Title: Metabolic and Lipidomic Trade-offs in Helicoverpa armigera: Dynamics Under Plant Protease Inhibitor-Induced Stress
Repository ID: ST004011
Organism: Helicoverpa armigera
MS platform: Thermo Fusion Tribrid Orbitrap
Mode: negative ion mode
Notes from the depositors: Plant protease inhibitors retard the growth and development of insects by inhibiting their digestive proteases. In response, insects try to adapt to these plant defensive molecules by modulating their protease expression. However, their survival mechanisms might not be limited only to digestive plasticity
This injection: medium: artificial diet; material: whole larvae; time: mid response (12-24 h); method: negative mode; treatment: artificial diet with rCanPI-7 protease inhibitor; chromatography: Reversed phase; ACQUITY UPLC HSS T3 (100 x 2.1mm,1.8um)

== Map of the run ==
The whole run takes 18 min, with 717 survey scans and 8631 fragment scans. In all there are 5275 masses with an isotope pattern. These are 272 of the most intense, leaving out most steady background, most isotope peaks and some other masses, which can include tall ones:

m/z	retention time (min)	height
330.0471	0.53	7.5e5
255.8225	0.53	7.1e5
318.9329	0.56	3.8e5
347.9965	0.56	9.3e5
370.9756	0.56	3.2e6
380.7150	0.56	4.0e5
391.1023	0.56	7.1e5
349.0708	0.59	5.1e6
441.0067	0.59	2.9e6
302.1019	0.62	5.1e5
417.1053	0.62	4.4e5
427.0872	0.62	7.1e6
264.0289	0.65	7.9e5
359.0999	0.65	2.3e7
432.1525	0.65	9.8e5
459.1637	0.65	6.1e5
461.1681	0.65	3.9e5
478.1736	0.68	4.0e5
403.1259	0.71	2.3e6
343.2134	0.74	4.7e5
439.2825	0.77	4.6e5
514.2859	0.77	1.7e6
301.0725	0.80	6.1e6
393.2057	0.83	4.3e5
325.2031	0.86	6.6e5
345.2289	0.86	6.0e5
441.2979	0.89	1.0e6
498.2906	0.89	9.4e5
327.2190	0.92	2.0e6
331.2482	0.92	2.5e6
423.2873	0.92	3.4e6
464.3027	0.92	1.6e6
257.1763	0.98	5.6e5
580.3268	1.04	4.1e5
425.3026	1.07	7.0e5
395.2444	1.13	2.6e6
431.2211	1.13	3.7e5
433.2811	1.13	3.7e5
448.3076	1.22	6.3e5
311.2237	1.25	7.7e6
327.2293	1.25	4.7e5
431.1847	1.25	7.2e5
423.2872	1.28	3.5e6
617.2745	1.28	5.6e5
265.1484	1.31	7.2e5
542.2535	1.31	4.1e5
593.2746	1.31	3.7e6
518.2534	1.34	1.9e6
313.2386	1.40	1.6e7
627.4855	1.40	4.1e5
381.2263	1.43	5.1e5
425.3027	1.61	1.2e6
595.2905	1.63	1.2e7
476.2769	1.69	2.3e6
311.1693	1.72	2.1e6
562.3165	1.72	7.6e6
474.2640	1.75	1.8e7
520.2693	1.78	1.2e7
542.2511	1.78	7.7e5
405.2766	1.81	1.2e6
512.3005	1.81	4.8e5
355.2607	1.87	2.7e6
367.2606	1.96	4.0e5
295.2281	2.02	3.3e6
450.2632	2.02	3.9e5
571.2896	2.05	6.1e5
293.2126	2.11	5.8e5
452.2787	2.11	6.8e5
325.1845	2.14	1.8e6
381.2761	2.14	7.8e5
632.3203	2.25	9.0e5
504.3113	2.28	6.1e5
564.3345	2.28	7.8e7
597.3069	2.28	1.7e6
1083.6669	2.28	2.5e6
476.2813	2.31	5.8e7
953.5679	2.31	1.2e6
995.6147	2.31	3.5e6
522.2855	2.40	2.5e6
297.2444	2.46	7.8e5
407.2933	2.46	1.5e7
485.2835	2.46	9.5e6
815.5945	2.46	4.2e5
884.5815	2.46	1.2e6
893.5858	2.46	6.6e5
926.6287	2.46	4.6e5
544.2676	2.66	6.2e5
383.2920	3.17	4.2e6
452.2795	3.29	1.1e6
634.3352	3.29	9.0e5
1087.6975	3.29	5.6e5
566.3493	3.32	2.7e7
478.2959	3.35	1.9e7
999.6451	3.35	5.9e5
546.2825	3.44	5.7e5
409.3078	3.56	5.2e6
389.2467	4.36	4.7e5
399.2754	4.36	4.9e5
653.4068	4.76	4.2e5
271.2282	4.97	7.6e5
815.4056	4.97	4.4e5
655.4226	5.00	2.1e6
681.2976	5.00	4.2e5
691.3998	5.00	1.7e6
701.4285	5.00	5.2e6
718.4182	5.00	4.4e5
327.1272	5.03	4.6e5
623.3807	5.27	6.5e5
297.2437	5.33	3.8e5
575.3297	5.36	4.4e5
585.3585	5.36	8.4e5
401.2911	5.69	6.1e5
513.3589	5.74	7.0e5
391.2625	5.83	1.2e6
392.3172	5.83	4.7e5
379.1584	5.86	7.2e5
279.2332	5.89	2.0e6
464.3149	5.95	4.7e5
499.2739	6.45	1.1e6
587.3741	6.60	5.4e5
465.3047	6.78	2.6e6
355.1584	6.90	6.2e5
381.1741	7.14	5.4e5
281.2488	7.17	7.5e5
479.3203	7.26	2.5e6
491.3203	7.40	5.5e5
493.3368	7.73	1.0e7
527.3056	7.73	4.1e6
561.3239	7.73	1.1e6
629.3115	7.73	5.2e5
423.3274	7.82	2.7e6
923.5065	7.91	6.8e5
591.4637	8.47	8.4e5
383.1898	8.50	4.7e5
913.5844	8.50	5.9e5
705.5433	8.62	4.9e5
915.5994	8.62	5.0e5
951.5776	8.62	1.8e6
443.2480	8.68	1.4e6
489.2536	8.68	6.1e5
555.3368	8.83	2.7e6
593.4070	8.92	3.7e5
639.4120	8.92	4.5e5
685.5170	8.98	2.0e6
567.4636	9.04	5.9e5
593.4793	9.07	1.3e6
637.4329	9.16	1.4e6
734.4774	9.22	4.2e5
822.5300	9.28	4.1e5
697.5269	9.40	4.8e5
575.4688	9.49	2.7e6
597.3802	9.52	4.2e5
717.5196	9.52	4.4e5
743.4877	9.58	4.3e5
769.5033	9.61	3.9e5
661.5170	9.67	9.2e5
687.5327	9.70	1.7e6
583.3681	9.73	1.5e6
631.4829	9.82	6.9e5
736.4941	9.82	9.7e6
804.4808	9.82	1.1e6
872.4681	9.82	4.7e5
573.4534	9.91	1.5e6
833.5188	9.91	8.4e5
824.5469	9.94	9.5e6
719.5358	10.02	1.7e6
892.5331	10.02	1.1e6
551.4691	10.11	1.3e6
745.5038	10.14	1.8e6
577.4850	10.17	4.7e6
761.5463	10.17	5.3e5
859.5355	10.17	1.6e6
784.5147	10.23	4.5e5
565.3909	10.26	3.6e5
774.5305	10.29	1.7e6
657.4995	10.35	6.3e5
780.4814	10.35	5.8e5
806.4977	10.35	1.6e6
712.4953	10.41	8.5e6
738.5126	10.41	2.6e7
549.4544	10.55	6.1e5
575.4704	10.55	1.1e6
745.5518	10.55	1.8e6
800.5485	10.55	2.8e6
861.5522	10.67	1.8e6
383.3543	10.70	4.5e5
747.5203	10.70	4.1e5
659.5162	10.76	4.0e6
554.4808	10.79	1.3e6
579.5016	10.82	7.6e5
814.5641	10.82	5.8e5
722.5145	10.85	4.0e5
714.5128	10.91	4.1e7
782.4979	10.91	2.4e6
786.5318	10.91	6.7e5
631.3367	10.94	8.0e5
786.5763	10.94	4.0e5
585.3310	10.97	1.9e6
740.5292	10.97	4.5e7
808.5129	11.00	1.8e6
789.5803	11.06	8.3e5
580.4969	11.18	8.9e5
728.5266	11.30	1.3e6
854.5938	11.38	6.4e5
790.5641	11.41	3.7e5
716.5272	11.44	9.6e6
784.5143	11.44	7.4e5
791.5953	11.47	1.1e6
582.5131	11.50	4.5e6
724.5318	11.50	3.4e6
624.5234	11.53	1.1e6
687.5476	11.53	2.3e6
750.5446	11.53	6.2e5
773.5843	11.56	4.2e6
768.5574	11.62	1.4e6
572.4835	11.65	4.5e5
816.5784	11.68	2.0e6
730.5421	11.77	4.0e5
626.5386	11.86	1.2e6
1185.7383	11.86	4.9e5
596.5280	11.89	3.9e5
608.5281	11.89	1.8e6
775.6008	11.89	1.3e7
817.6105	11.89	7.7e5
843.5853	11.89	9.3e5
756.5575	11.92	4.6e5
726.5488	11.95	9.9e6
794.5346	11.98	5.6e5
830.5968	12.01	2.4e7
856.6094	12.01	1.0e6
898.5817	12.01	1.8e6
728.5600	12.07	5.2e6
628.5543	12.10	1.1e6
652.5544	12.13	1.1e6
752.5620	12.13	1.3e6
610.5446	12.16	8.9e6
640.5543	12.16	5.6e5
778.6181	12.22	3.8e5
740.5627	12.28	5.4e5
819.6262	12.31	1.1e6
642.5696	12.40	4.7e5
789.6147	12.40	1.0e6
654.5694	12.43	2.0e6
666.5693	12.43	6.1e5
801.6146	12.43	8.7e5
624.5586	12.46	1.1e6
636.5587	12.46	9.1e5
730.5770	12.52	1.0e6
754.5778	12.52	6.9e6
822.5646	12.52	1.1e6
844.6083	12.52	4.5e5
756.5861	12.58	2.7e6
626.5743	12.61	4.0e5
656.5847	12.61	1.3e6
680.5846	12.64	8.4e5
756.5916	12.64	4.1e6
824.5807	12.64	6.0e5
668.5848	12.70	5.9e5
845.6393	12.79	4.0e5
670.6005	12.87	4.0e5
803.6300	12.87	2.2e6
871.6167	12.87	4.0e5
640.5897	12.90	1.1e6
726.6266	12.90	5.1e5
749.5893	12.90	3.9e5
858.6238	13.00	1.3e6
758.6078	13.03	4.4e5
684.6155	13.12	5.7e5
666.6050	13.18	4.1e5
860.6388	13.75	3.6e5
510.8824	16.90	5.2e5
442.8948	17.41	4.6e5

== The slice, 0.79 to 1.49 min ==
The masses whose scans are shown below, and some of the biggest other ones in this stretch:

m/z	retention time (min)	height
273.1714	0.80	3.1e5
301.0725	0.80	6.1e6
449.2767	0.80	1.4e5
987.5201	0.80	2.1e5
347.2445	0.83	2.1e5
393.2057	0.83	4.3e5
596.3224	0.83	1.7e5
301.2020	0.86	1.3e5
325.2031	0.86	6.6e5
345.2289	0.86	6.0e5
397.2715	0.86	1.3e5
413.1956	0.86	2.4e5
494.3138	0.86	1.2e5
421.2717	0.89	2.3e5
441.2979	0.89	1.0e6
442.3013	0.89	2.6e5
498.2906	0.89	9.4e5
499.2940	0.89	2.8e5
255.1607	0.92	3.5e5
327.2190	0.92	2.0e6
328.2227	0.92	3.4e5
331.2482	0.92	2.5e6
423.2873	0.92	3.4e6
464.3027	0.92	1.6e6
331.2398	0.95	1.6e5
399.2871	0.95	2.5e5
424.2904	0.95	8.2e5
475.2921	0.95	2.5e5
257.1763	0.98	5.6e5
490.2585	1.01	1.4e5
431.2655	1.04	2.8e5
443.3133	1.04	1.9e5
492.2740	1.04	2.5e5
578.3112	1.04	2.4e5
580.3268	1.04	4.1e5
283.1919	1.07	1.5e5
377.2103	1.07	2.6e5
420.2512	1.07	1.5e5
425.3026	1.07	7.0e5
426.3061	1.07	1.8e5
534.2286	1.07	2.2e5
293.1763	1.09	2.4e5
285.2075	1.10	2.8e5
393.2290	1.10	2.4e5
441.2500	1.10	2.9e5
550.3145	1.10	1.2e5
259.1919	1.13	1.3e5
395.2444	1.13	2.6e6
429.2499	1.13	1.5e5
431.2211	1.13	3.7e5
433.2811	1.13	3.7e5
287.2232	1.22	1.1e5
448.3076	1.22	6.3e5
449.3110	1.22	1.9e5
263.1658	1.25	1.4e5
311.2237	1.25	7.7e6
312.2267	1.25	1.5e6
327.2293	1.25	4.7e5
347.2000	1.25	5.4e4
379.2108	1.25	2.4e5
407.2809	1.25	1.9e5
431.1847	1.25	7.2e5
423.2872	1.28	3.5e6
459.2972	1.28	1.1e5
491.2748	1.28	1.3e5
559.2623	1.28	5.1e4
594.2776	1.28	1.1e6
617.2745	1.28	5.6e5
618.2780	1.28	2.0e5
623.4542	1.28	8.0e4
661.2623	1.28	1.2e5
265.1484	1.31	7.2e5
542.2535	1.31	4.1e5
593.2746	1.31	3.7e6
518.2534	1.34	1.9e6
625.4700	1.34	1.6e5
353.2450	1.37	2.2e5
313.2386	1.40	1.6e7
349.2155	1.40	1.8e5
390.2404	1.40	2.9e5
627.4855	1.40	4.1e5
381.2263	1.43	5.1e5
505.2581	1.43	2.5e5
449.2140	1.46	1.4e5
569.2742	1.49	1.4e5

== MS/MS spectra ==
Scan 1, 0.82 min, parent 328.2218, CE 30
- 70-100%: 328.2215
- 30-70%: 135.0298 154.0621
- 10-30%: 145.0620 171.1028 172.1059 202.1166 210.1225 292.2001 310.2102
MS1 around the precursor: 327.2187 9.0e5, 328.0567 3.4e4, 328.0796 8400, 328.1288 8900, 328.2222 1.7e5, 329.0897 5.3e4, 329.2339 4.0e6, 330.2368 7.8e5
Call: Ion formula C18H31O5-; adduct and structure open. What was isolated is the M+1 isotope of that ion.

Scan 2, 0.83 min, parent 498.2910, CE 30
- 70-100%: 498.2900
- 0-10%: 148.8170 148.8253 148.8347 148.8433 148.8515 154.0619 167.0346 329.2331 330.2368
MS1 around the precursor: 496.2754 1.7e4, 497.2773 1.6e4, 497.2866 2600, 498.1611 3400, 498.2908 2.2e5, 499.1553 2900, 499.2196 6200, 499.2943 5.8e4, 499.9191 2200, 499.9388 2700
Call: Tentative composition C26H44NO6S-. This scan alone may not settle the call.

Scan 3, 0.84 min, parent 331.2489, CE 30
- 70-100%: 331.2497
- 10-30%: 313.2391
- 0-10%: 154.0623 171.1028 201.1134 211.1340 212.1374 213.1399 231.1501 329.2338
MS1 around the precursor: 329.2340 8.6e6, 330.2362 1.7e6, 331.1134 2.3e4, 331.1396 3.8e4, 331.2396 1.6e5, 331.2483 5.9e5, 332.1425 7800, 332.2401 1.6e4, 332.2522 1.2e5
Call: Likely formula C18H36O5 ([M-H]-, ion C18H35O5-).

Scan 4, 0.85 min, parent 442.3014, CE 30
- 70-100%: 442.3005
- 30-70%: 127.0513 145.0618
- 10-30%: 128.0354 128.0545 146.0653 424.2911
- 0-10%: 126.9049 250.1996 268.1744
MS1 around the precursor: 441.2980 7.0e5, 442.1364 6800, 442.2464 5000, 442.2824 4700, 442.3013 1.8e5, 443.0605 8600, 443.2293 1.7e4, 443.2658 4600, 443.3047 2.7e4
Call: Likely formula C23H42N2O6 ([M-H]-, ion C23H41N2O6-). Likely class: Carboxylic acids and derivatives. What was isolated is the M+1 isotope of that ion.

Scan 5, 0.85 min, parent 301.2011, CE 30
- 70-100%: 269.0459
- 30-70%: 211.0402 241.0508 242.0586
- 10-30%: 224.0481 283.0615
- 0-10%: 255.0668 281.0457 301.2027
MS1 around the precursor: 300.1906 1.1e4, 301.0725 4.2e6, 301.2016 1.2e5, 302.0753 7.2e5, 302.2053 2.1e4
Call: Tentative composition C16H29O5-. This scan alone may not settle the call. The spectrum may be mixed.

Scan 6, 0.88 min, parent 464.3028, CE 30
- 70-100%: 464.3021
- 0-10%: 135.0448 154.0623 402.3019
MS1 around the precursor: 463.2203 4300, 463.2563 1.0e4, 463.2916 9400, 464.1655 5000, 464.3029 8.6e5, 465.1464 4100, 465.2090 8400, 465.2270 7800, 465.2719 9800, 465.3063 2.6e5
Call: Tentative composition C26H42NO6-. This scan alone may not settle the call.

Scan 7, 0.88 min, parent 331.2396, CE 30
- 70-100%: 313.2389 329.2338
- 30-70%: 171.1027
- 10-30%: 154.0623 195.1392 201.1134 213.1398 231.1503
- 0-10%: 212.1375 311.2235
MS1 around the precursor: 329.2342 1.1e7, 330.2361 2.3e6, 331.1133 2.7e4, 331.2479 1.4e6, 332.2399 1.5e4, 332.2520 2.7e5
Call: No confident match or formula. The spectrum may be mixed.

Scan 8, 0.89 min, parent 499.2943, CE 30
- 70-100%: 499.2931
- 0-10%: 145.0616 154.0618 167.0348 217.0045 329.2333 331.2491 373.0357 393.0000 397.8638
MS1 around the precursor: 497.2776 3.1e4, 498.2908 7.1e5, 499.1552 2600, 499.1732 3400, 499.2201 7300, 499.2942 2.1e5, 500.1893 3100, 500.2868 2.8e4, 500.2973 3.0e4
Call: Tentative composition C26H44NO6S-. What was isolated is the M+1 isotope of that ion.

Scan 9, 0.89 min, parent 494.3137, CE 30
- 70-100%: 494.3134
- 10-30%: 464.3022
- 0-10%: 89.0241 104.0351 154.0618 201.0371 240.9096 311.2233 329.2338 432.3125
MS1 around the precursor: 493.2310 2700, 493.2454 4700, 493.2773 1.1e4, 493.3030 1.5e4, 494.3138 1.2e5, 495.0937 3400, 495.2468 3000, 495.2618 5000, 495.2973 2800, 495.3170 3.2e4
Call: [M-H]- of C27H45NO7; a weak lead is Ser-CA, CC(CCC(=O)NC(CO)C(=O)O)C1CCC2C3C(O)CC4CC(O)CCC4(C)C3CC(O)C12C or something close to it.
Chance of each structure for C27H45NO7 [M-H]-: Ser-CA, CC(CCC(=O)NC(CO)C(=O)O)C1CCC2C3C(O)CC4CC(O)CCC4(C)C3CC(O)C12C, p=0.11 | CC(CCC(=O)C(N)(CO)C(=O)O)C1CCC2C3C(O)CC4CC(O)CCC4(C)C3CC(O)C12C, p=0.06 | other, p=0.83
Peaks: 89.0241 C3H5O3- | 104.0351 C3H6NO3- | 311.2233 C18H31O4- | 329.2338 C18H33O5- | 432.3125 C26H42NO4- loss of CH2O3 | 464.3022 C26H42NO6- loss of CH2O | 494.3134 precursor

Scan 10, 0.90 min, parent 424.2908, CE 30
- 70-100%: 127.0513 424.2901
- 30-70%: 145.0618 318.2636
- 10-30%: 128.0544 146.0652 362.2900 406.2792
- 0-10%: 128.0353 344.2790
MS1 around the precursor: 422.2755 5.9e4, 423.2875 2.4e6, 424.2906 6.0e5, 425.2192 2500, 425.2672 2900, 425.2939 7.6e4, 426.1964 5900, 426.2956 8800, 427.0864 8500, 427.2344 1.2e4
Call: Likely formula C23H40N2O5 ([M-H]-, ion C23H39N2O5-). What was isolated is the M+1 isotope of that ion.

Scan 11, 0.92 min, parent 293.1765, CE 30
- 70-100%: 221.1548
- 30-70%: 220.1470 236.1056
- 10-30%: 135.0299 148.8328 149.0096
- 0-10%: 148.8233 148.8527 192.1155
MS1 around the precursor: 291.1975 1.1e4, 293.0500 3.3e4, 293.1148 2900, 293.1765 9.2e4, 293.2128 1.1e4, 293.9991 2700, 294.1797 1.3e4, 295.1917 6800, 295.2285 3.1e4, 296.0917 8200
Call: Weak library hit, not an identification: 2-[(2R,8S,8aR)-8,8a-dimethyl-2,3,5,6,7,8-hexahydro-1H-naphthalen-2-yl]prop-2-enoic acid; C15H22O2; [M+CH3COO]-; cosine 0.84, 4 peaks. Ranked ion formulas (unconfirmed): C17H25O4-, score 0.79.

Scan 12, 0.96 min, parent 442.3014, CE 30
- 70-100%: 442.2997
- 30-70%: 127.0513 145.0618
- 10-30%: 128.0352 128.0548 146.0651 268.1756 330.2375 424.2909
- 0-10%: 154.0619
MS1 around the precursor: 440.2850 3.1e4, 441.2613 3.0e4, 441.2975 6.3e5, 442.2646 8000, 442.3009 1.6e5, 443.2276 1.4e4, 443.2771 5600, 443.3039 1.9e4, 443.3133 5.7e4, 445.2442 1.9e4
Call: Likely formula C23H42N2O6 ([M-H]-, ion C23H41N2O6-). What was isolated is the M+1 isotope of that ion.

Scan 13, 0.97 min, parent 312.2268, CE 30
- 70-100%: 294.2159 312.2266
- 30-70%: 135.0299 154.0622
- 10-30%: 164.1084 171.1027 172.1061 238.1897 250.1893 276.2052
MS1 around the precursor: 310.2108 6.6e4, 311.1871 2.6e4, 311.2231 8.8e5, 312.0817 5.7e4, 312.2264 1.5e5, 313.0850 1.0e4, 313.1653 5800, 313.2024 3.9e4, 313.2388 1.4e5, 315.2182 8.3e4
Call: Ion formula C18H31O4-; adduct and structure open. What was isolated is the M+1 isotope of that ion.

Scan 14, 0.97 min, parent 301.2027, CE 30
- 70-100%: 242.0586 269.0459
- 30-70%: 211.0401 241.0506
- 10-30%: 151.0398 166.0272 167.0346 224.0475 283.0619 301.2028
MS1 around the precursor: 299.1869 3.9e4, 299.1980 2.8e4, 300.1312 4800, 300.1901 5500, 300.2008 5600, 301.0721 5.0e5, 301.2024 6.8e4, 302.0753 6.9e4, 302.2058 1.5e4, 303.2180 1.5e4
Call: Tentative composition C16H29O5-. This scan alone may not settle the call. The spectrum may be mixed.

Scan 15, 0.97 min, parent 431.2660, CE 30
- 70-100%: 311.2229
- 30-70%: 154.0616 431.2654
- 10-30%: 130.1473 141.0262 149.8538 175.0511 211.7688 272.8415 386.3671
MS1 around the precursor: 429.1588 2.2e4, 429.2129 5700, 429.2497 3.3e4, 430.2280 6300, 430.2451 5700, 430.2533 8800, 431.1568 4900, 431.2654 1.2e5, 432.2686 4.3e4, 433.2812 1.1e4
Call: Tentative composition C22H39O8-. This scan alone may not settle the call. Some main peaks are unassigned, so the spectrum may be mixed.

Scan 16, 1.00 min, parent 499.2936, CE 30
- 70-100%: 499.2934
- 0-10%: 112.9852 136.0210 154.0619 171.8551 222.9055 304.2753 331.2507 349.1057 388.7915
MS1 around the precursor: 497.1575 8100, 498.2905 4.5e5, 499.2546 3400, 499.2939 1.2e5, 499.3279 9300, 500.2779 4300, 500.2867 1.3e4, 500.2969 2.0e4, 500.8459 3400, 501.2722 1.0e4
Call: Tentative composition C26H44NO6S-. What was isolated is the M+1 isotope of that ion.

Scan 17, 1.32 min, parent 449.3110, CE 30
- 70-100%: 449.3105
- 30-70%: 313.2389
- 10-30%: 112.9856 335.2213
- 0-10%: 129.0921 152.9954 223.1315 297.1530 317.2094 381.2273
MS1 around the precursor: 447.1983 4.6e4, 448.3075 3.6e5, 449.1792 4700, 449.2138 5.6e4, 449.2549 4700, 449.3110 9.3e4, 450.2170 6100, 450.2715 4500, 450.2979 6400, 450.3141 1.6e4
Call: [M-H]- of C26H43NO5; a weak lead is glycodeoxycholic acid, CC(CCC(=O)NCC(=O)O)C1CCC2C3CCC4CC(O)CCC4(C)C3CC(O)C12C or something close to it. What was isolated is the M+1 isotope of that ion.

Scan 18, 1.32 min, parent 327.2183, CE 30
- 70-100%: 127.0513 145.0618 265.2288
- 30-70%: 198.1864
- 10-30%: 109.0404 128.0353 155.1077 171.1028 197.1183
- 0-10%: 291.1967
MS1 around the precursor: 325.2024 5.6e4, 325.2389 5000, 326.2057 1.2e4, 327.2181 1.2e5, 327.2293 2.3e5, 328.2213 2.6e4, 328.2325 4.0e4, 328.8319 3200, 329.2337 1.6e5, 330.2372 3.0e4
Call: Ion formula C18H31O5-; adduct and structure open. May be an in-source fragment. Some main peaks are unassigned, so the spectrum may be mixed. The spectrum may be mixed.

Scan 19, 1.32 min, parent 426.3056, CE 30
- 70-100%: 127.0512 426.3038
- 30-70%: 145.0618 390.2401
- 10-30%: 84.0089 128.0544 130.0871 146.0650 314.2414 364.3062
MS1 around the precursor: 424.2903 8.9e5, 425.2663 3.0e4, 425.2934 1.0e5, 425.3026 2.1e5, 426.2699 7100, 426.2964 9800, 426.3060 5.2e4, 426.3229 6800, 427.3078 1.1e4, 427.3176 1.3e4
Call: Ion formula C23H41N2O5-; adduct and structure open. What was isolated is the M+1 isotope of that ion.

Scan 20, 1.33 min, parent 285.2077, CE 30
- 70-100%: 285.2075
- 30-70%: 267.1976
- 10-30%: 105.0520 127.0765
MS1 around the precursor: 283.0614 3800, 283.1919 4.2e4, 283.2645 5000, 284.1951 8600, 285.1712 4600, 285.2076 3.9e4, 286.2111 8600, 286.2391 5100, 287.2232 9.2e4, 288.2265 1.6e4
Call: Likely formula C16H30O4 ([M-H]-, ion C16H29O4-).
Chance of each structure for C16H30O4 [M-H]-: 10-oxo-16-hydroxyhexadecanoic acid, O=C(O)CCCCCCCCC(=O)CCCCCCO, p=0.14 | other, p=0.86
Peaks: 127.0765 C7H11O2- | 267.1976 C16H27O3- loss of H2O | 285.2075 precursor

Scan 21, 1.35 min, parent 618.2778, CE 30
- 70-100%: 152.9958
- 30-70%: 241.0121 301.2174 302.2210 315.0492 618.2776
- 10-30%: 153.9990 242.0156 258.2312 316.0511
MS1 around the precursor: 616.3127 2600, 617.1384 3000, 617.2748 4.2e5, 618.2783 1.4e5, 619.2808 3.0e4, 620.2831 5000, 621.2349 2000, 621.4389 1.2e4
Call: Ion formula C29H46O12P-; adduct and structure open. What was isolated is the M+1 isotope of that ion.

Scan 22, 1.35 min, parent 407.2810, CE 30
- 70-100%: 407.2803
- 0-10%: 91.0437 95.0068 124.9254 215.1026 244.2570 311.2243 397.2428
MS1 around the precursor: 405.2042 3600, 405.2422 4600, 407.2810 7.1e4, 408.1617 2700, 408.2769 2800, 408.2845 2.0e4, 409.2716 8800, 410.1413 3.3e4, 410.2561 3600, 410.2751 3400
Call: Tentative composition C24H39O5-.

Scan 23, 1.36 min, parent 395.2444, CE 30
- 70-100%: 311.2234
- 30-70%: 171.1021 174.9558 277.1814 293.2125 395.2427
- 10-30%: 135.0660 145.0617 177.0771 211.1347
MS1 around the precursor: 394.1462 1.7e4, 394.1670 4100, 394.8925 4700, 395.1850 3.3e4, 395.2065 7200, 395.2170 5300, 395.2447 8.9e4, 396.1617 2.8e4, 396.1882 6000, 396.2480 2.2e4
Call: [M-H]- of C22H36O6; best candidate, uncertain: CC(C)(C)c1cc(CCC(=O)OCC(CO)(CO)CO)cc(C(C)(C)C)c1O.
Chance of each structure for C22H36O6 [M-H]-: CC(C)(C)c1cc(CCC(=O)OCC(CO)(CO)CO)cc(C(C)(C)C)c1O, p=0.63 | other, p=0.37
Peaks: 135.0660 C5H11O4- | 171.1021 C9H15O3- | 177.0771 C7H13O5- | 211.1347 C12H19O3- | 277.1814 C17H25O3- | 293.2125 C18H29O3- | 311.2234 C18H31O4- loss of C4H4O2 | 395.2427 precursor

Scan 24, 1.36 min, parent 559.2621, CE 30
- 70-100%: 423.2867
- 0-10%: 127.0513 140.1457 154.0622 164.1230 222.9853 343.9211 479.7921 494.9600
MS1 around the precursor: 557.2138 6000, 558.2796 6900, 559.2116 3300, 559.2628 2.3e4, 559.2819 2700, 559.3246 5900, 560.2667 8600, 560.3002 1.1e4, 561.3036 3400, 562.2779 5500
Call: Ranked ion formulas (unconfirmed): C24H39N4O11-, score 0.12.

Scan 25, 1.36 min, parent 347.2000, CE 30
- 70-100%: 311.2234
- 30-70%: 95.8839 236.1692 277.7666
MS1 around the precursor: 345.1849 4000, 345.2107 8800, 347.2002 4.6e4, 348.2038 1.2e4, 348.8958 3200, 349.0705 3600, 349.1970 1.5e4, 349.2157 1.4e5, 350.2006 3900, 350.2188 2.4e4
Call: Tentative composition C18H32ClO4-. Some main peaks are unassigned, so the spectrum may be mixed.

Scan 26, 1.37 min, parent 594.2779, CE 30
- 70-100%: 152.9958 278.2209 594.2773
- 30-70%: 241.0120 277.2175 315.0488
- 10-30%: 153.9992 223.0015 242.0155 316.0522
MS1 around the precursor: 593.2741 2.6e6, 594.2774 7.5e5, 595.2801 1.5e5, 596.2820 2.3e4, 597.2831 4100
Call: Ion formula C27H46O12P-; adduct and structure open. What was isolated is the M+1 isotope of that ion.

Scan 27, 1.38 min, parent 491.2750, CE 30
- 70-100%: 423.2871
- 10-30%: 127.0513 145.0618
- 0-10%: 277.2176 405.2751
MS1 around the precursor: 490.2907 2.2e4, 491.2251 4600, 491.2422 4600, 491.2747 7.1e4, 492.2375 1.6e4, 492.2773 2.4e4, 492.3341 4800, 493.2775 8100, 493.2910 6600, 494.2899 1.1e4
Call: Likely formula C23H40N2O5 ([M-H+HCOONa]-, ion C24H40N2NaO7-). This ion alone may not settle the call.
Peaks: 127.0513 C5H7N2O2- | 145.0618 C5H9N2O3- | 277.2176 C18H29O2- | 423.2871 C23H39N2O5- loss of CHNaO2

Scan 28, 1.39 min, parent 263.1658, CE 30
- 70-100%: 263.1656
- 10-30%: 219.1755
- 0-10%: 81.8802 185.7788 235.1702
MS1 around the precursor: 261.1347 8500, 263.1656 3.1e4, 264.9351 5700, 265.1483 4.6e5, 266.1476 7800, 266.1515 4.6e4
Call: Likely formula C16H24O3 ([M-H]-, ion C16H23O3-).
Chance of each structure for C16H24O3 [M-H]-: 3-dodec-1-enylfuran-2,5-dione, CCCCCCCCCCC=CC1=CC(=O)OC1=O, p=0.06 | 2-(3,5-ditert-butyl-4-hydroxyphenyl)acetic acid, CC(C)(C)c1cc(CC(=O)O)cc(C(C)(C)C)c1O, p=0.04 | other, p=0.90
Peaks: 219.1755 C15H23O- loss of CO2 | 235.1702 C15H23O2- loss of CO | 263.1656 precursor

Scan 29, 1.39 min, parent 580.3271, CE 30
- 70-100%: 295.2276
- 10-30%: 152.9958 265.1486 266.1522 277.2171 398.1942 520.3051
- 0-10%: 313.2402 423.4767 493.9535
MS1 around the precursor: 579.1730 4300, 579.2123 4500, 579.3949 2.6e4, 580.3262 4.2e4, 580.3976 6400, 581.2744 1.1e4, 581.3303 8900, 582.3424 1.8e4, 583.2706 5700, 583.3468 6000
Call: Tentatively the lipid LPC 18:2;O (C26H50NO8P, [M+HCOO]-).
Peaks: 152.9958 C3H6O5P- | 265.1486 C18H19NO-• | 266.1522 C11H25NO4P- | 277.2171 C18H29O2- | 295.2276 C18H31O3- | 313.2402 C18H33O4- | 398.1942 C16H33NO8P- | 520.3051 C25H47NO8P- loss of C2H4O2

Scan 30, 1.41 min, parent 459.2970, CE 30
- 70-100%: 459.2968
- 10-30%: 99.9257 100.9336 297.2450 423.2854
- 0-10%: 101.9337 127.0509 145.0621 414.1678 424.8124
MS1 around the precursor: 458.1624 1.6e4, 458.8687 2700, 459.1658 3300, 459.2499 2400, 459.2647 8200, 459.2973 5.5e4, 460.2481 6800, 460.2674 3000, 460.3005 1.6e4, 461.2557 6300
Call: Likely formula C24H44O8 ([M-H]-, ion C24H43O8-).

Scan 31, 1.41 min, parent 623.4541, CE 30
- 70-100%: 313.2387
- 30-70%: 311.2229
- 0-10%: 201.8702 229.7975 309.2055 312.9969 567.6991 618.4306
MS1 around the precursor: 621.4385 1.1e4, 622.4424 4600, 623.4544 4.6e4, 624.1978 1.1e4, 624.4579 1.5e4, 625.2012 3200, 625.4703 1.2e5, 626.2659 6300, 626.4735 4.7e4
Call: Appears at about the same time as scan 25, and the two masses fit one molecule, C18H32O4, as [M+Cl]- there and [2M-H]- here. The ion is then C36H63O8-.
Peaks: 311.2229 C18H31O4- | 313.2387 C18H33O4-

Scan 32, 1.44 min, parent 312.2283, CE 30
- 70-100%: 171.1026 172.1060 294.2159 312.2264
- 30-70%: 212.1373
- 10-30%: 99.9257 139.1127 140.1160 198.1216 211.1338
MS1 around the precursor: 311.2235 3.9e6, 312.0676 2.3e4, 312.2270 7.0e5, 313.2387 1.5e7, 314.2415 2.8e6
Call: Ion formula C18H31O4-; adduct and structure open. What was isolated is the M+1 isotope of that ion.

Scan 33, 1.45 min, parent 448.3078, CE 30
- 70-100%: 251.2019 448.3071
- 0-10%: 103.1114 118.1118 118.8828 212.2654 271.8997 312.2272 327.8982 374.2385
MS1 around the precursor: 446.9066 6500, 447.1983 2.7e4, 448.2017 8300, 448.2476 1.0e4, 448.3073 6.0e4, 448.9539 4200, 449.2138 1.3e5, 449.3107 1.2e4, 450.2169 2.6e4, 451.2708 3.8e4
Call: Tentative composition C26H42NO5-.
Chance of each structure for C26H43NO5 [M-H]-: glycodeoxycholic acid, CC(CCC(=O)NCC(=O)O)C1CCC2C3CCC4CC(O)CCC4(C)C3CC(O)C12C, p=0.38 | other, p=0.62
Peaks: 251.2019 C16H27O2- | 448.3071 precursor

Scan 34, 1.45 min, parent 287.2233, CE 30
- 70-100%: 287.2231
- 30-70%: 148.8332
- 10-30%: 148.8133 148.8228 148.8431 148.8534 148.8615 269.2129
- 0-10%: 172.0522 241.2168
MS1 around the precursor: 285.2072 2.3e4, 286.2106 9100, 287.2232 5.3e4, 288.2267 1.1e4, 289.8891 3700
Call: Tentative composition C16H31O4-.

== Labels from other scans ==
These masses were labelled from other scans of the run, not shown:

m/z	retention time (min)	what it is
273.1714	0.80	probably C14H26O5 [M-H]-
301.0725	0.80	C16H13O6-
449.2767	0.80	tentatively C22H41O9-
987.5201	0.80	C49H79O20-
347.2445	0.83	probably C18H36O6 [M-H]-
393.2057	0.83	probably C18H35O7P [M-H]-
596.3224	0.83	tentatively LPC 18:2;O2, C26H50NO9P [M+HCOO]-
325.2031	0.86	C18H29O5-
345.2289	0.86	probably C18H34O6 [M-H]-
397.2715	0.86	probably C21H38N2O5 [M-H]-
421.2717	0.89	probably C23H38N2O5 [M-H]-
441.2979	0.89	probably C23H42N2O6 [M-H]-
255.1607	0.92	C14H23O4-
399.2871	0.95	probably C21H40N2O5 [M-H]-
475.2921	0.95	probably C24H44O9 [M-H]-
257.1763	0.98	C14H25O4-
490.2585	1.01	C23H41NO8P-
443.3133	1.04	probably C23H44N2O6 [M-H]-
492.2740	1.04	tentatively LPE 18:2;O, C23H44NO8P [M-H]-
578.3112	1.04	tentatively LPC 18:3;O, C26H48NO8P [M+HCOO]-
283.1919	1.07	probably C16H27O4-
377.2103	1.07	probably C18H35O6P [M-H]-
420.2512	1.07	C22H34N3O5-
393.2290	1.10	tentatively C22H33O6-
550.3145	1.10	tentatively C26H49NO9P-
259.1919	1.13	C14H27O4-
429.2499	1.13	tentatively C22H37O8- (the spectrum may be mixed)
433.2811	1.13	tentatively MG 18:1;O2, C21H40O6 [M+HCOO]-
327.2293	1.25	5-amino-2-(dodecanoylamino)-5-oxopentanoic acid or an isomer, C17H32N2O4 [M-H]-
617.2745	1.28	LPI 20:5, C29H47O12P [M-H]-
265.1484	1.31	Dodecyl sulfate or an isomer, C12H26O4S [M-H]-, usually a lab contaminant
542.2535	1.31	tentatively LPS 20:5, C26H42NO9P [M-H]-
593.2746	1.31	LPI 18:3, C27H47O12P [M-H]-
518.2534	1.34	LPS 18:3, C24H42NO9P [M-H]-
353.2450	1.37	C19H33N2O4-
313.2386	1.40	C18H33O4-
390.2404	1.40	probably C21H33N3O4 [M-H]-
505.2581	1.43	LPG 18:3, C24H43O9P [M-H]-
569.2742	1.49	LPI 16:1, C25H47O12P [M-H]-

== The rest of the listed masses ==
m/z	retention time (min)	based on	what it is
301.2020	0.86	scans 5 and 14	tentatively C16H29O5- (the spectrum may be mixed)
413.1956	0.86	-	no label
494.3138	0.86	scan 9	tentatively Ser-CA or an isomer, C27H45NO7 [M-H]-
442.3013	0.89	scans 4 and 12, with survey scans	probably an isotope peak of 441.2979
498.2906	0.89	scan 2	tentatively C26H44NO6S-
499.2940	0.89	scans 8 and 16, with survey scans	probably an isotope peak of 498.2906
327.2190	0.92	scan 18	probably C18H31O5- (the spectrum may be mixed)
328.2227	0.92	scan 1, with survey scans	probably an isotope peak of 327.2190
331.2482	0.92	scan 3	probably C18H36O5 [M-H]-
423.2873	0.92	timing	probably [M-H-H2O]- of the molecule that gives 441.2979 (C23H42N2O6)
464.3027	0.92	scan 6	tentatively C26H42NO6-
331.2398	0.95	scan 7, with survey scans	probably an isotope peak of 329.2340
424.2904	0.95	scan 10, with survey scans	probably an isotope peak of 423.2873
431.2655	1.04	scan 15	tentatively C22H39O8- (the spectrum may be mixed)
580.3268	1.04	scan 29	tentatively LPC 18:2;O, C26H50NO8P [M+HCOO]-
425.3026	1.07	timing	probably [M-H-H2O]- of the molecule that gives 443.3133 (C23H44N2O6)
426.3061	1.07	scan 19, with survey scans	probably an isotope peak of 425.3026
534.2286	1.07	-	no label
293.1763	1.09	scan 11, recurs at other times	no label (perhaps background, or a peak's tail)
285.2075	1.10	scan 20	probably C16H30O4 [M-H]-
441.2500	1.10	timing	probably [M+HCOO]- of the molecule that gives 395.2444 (C22H36O6), usually a lab contaminant
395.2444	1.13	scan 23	tentatively CC(C)(C)c1cc(CCC(=O)OCC(CO)(CO)CO)cc(C(C)(C)C)c1O, C22H36O6 [M-H]-, usually a lab contaminant
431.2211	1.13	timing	probably [M+Cl]- of the molecule that gives 395.2444 (C22H36O6), usually a lab contaminant
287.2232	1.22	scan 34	tentatively C16H31O4-
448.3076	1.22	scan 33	tentatively C26H42NO5-
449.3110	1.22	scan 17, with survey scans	probably an isotope peak of 448.3076
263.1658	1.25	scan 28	probably C16H24O3 [M-H]-
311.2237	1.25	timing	probably [M-H]- of the molecule that gives 347.2000 (tentatively C18H32O4)
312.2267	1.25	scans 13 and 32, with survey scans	probably an isotope peak of 311.2237
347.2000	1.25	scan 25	tentatively C18H32ClO4- (the spectrum may be mixed), which with 311.2237, 379.2108 and 623.4542 fits [M+Cl]- of C18H32O4
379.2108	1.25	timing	probably [M-H+HCOONa]- of the molecule that gives 347.2000 (tentatively C18H32O4)
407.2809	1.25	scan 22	tentatively C24H39O5-
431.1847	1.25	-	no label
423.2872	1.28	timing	probably [M-H]- of the molecule that gives 491.2748 (C23H40N2O5)
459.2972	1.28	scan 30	probably C24H44O8 [M-H]-
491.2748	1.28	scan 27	probably C23H40N2O5 [M-H+HCOONa]-
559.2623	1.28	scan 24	no label
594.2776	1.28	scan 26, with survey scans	probably an isotope peak of 593.2746
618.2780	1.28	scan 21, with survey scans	probably an isotope peak of 617.2745
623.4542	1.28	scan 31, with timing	probably [2M-H]- of the molecule that gives 347.2000 (tentatively C18H32O4)
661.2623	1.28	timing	probably [M-H+HCOONa]- of the molecule that gives 593.2746 (LPI 18:3)
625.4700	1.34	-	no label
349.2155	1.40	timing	probably [M+Cl]- of the molecule that gives 313.2386 (C18H34O4)
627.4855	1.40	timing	probably [2M-H]- of the molecule that gives 313.2386 (C18H34O4)
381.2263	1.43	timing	probably [M-H+HCOONa]- of the molecule that gives 313.2386 (C18H34O4)
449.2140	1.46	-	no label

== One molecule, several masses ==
- At 0.89 min, 2 masses probably come from one molecule, C23H42N2O6: 441.2979 [M-H]- and 423.2873 [M-H-H2O]-.
- At 1.04 min, 2 masses probably come from one molecule, C23H44N2O6: 443.3133 [M-H]- and 425.3026 [M-H-H2O]-.
- At 1.13 min, 3 masses probably come from one molecule, tentatively CC(C)(C)c1cc(CCC(=O)OCC(CO)(CO)CO)cc(C(C)(C)C)c1O (C22H36O6), usually a lab contaminant: 395.2444 [M-H]-, 441.2500 [M+HCOO]- and 431.2211 [M+Cl]-.
- At 1.25 min, 4 masses probably come from one molecule, C18H32O4: 347.2000 [M+Cl]-, 311.2237 [M-H]-, 379.2108 [M-H+HCOONa]- and 623.4542 [2M-H]-.
- At 1.28 min, 2 masses probably come from one molecule, C23H40N2O5: 491.2748 [M-H+HCOONa]- and 423.2872 [M-H]-.
- At 1.31 min, 2 masses probably come from one molecule, LPI 18:3 (C27H47O12P): 593.2746 [M-H]- and 661.2623 [M-H+HCOONa]-.
- At 1.40 min, 4 masses probably come from one molecule, C18H34O4: 313.2386 [M-H]-, 349.2155 [M+Cl]-, 381.2263 [M-H+HCOONa]- and 627.4855 [2M-H]-.